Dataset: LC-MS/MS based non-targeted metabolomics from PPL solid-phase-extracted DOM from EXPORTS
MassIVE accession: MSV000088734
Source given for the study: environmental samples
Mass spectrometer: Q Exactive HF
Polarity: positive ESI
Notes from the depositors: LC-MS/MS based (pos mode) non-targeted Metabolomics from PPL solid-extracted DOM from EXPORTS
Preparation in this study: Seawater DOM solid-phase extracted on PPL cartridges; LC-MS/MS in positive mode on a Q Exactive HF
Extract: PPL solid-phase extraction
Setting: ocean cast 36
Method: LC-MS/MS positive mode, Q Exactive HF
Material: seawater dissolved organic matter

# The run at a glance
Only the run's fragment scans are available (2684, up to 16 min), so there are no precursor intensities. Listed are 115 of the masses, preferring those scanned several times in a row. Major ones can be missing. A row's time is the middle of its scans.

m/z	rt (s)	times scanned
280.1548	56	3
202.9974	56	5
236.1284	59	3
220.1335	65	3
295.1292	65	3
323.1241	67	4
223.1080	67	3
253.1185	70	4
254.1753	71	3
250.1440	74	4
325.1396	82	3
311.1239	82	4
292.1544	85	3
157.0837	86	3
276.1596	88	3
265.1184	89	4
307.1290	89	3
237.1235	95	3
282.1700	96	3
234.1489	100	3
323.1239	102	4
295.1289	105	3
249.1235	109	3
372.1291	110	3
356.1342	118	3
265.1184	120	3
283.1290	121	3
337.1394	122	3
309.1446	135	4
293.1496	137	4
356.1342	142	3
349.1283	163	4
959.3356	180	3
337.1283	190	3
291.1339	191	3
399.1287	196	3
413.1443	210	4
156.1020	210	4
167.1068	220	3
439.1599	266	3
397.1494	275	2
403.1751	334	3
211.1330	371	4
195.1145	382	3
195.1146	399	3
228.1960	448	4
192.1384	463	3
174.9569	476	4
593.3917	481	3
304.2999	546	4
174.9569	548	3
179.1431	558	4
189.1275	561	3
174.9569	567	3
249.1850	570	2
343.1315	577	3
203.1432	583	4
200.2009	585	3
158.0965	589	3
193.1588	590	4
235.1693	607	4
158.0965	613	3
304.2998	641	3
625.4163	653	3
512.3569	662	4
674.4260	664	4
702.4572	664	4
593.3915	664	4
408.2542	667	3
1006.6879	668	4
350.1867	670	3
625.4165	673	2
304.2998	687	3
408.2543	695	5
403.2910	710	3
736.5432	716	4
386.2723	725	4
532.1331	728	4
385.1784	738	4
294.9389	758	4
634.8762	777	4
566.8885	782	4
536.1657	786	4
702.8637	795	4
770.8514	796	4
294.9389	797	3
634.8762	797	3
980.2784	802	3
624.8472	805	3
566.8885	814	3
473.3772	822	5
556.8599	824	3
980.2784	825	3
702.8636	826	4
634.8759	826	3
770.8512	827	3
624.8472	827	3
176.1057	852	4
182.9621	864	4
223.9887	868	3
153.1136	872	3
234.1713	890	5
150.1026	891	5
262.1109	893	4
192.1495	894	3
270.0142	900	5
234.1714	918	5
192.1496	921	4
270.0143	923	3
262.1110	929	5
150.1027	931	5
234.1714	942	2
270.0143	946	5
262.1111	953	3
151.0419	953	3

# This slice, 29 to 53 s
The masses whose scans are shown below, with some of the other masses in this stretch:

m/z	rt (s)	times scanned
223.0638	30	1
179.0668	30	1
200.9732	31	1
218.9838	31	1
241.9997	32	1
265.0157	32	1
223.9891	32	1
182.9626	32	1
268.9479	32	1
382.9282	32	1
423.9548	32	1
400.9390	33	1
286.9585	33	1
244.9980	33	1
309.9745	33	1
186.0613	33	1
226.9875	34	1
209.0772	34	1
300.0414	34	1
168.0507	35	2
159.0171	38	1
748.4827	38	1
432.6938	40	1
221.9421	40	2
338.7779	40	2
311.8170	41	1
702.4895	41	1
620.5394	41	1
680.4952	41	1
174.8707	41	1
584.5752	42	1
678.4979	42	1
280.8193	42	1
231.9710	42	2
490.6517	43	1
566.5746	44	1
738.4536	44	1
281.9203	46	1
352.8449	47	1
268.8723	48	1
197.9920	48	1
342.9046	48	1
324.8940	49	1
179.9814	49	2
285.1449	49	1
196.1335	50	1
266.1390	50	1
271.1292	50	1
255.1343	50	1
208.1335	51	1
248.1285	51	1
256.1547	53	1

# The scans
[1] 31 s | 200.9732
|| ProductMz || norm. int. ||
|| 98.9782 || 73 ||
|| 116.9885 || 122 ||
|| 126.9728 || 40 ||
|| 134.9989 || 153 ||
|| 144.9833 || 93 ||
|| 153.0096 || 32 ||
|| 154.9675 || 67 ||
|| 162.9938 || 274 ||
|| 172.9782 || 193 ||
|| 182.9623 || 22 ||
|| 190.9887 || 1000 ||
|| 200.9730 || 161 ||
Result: Probably not a sample metabolite as such: calcium adduct ion, CaC8H3NO3+.

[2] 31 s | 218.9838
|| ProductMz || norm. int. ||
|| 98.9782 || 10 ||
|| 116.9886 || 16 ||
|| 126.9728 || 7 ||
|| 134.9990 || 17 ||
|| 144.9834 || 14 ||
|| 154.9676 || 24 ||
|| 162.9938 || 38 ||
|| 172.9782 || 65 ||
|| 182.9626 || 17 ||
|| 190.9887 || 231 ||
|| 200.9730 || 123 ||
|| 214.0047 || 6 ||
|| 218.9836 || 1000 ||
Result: Reads as inorganic or metal-containing ion. This scan alone may not settle the call.

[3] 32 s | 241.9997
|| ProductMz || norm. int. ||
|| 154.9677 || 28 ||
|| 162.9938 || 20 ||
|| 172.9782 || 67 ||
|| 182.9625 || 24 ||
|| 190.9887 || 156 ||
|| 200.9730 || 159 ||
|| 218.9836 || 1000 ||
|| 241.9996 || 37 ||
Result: Reads as inorganic or metal-containing ion.

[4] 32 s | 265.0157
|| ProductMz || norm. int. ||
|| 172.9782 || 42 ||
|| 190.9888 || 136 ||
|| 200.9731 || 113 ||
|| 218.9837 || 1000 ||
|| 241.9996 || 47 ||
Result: Reads as metal adduct ion.

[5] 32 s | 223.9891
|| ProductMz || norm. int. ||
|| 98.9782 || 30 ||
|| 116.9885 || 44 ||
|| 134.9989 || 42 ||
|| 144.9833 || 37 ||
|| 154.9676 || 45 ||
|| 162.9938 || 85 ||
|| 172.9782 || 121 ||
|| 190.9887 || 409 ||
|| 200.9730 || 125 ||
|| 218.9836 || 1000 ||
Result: Reads as metal adduct ion.

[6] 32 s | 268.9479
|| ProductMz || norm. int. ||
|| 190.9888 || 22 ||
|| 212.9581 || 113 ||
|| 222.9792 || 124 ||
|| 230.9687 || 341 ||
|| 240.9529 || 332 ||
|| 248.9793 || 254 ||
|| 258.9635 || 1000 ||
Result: Reads as inorganic or metal-containing ion.

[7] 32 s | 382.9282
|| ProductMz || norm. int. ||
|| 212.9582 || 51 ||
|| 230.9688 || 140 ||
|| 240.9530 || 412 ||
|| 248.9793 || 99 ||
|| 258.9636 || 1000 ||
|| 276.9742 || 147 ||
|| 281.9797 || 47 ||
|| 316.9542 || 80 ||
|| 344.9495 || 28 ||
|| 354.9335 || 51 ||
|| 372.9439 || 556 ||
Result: Reads as inorganic or metal-containing ion.

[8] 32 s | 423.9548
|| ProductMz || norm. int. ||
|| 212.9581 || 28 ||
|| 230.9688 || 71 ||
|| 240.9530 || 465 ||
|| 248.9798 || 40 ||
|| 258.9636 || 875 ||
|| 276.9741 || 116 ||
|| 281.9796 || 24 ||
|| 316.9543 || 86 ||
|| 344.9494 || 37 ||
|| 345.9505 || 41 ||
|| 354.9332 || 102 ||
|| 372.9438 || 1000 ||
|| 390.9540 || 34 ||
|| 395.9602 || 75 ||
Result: Reads as inorganic or metal-containing ion.

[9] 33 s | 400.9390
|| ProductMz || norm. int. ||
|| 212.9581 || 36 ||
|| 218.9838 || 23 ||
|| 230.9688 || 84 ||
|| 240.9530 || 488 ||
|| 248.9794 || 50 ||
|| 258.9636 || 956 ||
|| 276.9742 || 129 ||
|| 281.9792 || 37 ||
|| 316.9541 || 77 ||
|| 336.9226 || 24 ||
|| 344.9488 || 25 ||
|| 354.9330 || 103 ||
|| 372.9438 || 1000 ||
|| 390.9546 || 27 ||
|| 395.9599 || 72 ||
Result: Reads as inorganic or metal-containing ion.

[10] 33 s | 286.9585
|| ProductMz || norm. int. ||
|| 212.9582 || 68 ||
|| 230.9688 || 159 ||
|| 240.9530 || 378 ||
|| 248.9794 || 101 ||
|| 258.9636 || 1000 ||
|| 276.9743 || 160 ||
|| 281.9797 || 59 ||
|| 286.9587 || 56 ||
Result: Reads as inorganic or metal-containing ion.

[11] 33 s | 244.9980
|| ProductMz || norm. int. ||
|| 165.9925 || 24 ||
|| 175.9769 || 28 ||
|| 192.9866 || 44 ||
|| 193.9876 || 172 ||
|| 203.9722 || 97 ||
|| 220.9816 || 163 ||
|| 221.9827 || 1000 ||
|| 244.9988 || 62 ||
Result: Reads as inorganic or metal-containing ion.

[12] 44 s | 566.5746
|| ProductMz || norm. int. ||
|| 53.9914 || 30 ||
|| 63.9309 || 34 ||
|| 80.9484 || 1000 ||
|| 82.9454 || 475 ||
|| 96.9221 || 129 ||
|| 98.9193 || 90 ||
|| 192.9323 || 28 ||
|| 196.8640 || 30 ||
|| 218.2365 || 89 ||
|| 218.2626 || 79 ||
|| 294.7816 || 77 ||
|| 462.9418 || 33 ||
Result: Reads as inorganic or metal-containing ion.

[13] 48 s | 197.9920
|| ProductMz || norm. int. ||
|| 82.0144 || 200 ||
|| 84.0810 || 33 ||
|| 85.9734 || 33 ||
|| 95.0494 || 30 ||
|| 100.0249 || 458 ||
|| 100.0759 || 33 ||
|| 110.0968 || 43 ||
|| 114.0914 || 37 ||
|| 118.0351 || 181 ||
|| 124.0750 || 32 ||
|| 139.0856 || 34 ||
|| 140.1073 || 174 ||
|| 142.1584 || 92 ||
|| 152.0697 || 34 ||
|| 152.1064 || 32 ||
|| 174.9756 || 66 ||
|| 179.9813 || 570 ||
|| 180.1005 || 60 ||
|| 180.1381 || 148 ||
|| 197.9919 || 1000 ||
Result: Neutral losses: H2O to 179.9813, SO3 to 118.0351.

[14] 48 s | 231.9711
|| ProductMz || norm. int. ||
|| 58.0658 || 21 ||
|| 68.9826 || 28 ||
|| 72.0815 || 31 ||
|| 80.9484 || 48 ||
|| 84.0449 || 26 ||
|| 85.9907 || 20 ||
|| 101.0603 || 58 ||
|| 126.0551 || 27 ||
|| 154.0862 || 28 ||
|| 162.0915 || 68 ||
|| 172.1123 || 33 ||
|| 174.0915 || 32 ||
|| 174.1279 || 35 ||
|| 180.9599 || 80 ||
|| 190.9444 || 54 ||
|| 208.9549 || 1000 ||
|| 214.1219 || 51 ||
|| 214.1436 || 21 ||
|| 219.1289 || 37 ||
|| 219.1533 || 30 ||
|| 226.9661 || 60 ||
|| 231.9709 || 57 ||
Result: Reads as inorganic or metal-containing ion.

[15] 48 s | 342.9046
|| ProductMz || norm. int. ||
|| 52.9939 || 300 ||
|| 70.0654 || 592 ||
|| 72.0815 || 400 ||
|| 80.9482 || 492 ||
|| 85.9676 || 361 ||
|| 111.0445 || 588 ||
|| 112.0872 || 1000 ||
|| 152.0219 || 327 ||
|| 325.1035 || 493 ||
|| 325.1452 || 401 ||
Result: Reads as inorganic or metal-containing ion. This scan alone may not settle the call.

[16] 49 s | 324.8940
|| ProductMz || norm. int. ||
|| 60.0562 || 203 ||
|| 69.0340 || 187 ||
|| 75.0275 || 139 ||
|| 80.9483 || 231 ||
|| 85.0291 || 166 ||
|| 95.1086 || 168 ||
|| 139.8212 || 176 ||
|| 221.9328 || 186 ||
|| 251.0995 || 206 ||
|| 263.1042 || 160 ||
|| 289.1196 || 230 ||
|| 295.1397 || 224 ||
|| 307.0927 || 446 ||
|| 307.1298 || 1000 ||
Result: Reads as inorganic or metal-containing ion. This scan alone may not settle the call.

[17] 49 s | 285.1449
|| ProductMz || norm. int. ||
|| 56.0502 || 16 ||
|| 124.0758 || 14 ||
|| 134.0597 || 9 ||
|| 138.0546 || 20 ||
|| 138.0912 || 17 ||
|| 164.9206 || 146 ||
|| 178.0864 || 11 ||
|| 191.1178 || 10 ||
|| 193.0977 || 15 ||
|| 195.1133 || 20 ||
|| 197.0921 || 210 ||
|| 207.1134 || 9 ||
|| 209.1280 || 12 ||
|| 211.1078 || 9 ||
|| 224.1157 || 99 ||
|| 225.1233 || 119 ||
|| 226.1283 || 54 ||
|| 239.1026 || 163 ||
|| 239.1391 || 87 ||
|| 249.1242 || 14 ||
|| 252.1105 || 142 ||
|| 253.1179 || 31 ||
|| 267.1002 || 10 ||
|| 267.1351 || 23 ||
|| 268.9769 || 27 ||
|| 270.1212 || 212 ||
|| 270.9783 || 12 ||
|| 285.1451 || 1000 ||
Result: [M+H]+ of C13H20N2O5, probably Palythene, CC=CNC1=C(OC)C(=NCC(=O)O)CC(O)(CO)C1.
Peak formulas, by exact mass:
  56.0502 C3H6N+
  124.0758 C7H10NO+
  134.0597 C8H8NO+
  138.0546 C7H8NO2+
  138.0912 C8H12NO+
  178.0864 C10H12NO2+
  191.1178 C11H15N2O+ (loss of C2H6O4)
  193.0977 C10H13N2O2+ (loss of C3H8O3)
  195.1133 C10H15N2O2+ (loss of C3H6O3)
  197.0921 C9H13N2O3+ (loss of C4H8O2)
  207.1134 C11H15N2O2+ (loss of C2H6O3)
  211.1078 C10H15N2O3+ (loss of C3H6O2)
  224.1157 C11H16N2O3+•
  225.1233 C11H17N2O3+ (*N=C1CC(O)(CO)CC(NC=CC)=C1OC)
  239.1026 C11H15N2O4+ (loss of C2H6O)
  239.1391 C12H19N2O3+ (loss of CH2O2)
  249.1242 C13H17N2O3+ (loss of 2 H2O)
  252.1105 C12H16N2O4+•
  267.1351 C13H19N2O4+ (loss of H2O)
  270.1212 C12H18N2O5+•
  285.1451 C13H21N2O5+ (precursor)
Structure candidates for C13H20N2O5 [M+H]+, most likely first:
  Palythene, CC=CNC1=C(OC)C(=NCC(=O)O)CC(O)(CO)C1, p=74%
  not listed, p=26%

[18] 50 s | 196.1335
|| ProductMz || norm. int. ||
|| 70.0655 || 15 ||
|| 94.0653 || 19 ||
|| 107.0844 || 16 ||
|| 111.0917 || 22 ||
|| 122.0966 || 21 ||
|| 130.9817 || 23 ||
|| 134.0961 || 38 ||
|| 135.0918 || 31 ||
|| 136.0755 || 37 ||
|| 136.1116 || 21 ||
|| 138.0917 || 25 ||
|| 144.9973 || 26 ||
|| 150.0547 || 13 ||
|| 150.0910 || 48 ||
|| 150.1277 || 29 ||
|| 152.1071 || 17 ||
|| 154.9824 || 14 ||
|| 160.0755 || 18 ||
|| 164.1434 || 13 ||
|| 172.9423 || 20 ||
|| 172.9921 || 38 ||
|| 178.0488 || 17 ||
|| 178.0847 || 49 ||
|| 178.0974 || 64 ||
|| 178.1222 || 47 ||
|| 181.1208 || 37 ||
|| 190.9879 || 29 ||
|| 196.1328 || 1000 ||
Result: Best ion formula, uncertain: C11H18NO2+.

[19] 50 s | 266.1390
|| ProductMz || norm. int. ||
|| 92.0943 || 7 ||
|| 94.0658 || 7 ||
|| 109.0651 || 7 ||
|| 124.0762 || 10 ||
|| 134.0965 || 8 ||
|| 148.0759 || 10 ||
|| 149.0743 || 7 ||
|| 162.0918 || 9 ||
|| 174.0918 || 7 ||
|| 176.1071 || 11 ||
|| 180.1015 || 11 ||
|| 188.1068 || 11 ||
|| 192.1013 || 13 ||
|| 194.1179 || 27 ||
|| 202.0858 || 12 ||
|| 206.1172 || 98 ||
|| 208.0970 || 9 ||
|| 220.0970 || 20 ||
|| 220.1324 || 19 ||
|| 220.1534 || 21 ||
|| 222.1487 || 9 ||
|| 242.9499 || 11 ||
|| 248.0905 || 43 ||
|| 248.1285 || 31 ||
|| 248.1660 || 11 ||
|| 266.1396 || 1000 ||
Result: The ion is C14H20NO4+. This scan alone may not settle the call.

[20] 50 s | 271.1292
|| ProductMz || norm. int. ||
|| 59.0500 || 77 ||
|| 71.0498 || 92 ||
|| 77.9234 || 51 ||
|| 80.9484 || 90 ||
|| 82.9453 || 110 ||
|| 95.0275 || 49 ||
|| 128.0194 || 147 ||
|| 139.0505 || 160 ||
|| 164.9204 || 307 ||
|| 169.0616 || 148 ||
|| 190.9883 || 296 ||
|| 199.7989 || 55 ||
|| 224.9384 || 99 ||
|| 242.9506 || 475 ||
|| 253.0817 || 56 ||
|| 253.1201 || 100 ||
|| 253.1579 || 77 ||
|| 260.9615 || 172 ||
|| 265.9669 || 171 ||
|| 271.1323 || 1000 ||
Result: Neutral losses: H2O to 253.1201. Fragments with one fitting formula: 169.0616 C7H9N2O3+, 139.0505 C6H7N2O2+, 71.0498 C4H7O+.

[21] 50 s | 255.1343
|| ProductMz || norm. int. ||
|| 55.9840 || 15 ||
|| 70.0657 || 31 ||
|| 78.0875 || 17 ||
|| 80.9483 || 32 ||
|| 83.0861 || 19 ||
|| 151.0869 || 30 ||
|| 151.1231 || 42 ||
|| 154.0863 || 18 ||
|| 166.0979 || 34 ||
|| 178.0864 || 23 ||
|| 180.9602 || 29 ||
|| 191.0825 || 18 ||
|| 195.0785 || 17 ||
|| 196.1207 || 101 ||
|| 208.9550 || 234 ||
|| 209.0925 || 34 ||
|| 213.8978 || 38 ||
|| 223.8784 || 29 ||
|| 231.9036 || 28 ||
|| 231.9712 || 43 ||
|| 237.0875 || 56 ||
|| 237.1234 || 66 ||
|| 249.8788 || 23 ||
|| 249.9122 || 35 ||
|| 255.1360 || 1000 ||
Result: Neutral losses: H2O to 237.1234, C2H6O to 209.0925. Fragments with one fitting formula: 151.1231 C9H15N2+, 151.0869 C8H11N2O+, 83.0861 C6H11+, 70.0657 C4H8N+.

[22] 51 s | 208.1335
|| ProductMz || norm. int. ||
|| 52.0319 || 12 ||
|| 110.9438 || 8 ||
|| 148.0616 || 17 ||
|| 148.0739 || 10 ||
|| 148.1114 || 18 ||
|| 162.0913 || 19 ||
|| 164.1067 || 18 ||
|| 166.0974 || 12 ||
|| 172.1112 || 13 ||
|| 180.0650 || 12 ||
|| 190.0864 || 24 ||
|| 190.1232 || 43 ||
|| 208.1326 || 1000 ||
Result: The ion is C12H18NO2+.

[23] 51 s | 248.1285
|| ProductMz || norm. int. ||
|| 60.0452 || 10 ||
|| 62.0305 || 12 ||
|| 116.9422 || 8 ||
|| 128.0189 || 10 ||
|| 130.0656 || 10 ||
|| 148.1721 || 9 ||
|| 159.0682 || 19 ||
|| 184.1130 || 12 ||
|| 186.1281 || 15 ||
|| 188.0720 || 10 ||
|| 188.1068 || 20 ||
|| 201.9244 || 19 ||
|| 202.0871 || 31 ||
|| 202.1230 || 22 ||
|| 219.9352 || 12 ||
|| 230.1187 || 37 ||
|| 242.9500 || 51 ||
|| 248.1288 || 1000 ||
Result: Best ion formula, uncertain: C14H18NO3+. This scan alone may not settle the call.
Peak formulas, by exact mass:
  60.0452 C2H6NO+
  130.0656 C9H8N+
  159.0682 C10H9NO+•
  184.1130 C13H14N+ (loss of CH2O2 + H2O)
  186.1281 C13H16N+ (loss of CH2O3)
  188.0720 C11H10NO2+ (loss of C3H8O)
  188.1068 C12H14NO+ (loss of C2H4O2)
  202.0871 C12H12NO2+ (loss of C2H6O)
  202.1230 C13H16NO+ (loss of CH2O2)
  230.1187 C14H16NO2+ (loss of H2O)
  248.1288 C14H18NO3+ (precursor)

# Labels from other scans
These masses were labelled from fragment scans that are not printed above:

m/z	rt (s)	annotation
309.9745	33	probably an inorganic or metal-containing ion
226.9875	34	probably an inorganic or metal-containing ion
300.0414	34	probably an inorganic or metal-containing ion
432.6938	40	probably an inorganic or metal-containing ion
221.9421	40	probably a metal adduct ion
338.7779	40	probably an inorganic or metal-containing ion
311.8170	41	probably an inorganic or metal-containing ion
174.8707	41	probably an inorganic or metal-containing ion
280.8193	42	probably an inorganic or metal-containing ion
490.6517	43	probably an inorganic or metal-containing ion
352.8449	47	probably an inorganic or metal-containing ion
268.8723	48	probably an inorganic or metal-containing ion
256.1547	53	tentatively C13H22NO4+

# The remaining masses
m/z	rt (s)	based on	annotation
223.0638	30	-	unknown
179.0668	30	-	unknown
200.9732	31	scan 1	probably a calcium adduct ion
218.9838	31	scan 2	probably an inorganic or metal-containing ion
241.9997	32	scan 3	probably an inorganic or metal-containing ion
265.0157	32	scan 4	probably a metal adduct ion
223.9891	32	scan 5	probably a metal adduct ion
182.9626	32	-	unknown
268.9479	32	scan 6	probably an inorganic or metal-containing ion
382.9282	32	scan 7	probably an inorganic or metal-containing ion
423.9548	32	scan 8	probably an inorganic or metal-containing ion
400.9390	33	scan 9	probably an inorganic or metal-containing ion
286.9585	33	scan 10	probably an inorganic or metal-containing ion
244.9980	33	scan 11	probably an inorganic or metal-containing ion
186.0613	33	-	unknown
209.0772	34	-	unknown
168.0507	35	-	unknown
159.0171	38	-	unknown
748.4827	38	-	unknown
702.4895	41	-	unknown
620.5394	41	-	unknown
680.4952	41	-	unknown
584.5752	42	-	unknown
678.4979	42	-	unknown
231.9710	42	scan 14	probably an inorganic or metal-containing ion
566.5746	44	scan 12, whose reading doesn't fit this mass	unknown
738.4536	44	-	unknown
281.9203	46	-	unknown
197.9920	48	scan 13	unknown
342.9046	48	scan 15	probably an inorganic or metal-containing ion
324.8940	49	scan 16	probably an inorganic or metal-containing ion
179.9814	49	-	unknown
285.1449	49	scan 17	likely Palythene, C13H20N2O5 [M+H]+
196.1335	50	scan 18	tentatively C11H18NO2+
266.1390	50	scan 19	probably C14H20NO4+
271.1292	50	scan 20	unknown
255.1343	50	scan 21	unknown
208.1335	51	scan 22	probably C12H18NO2+
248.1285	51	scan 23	tentatively C14H18NO3+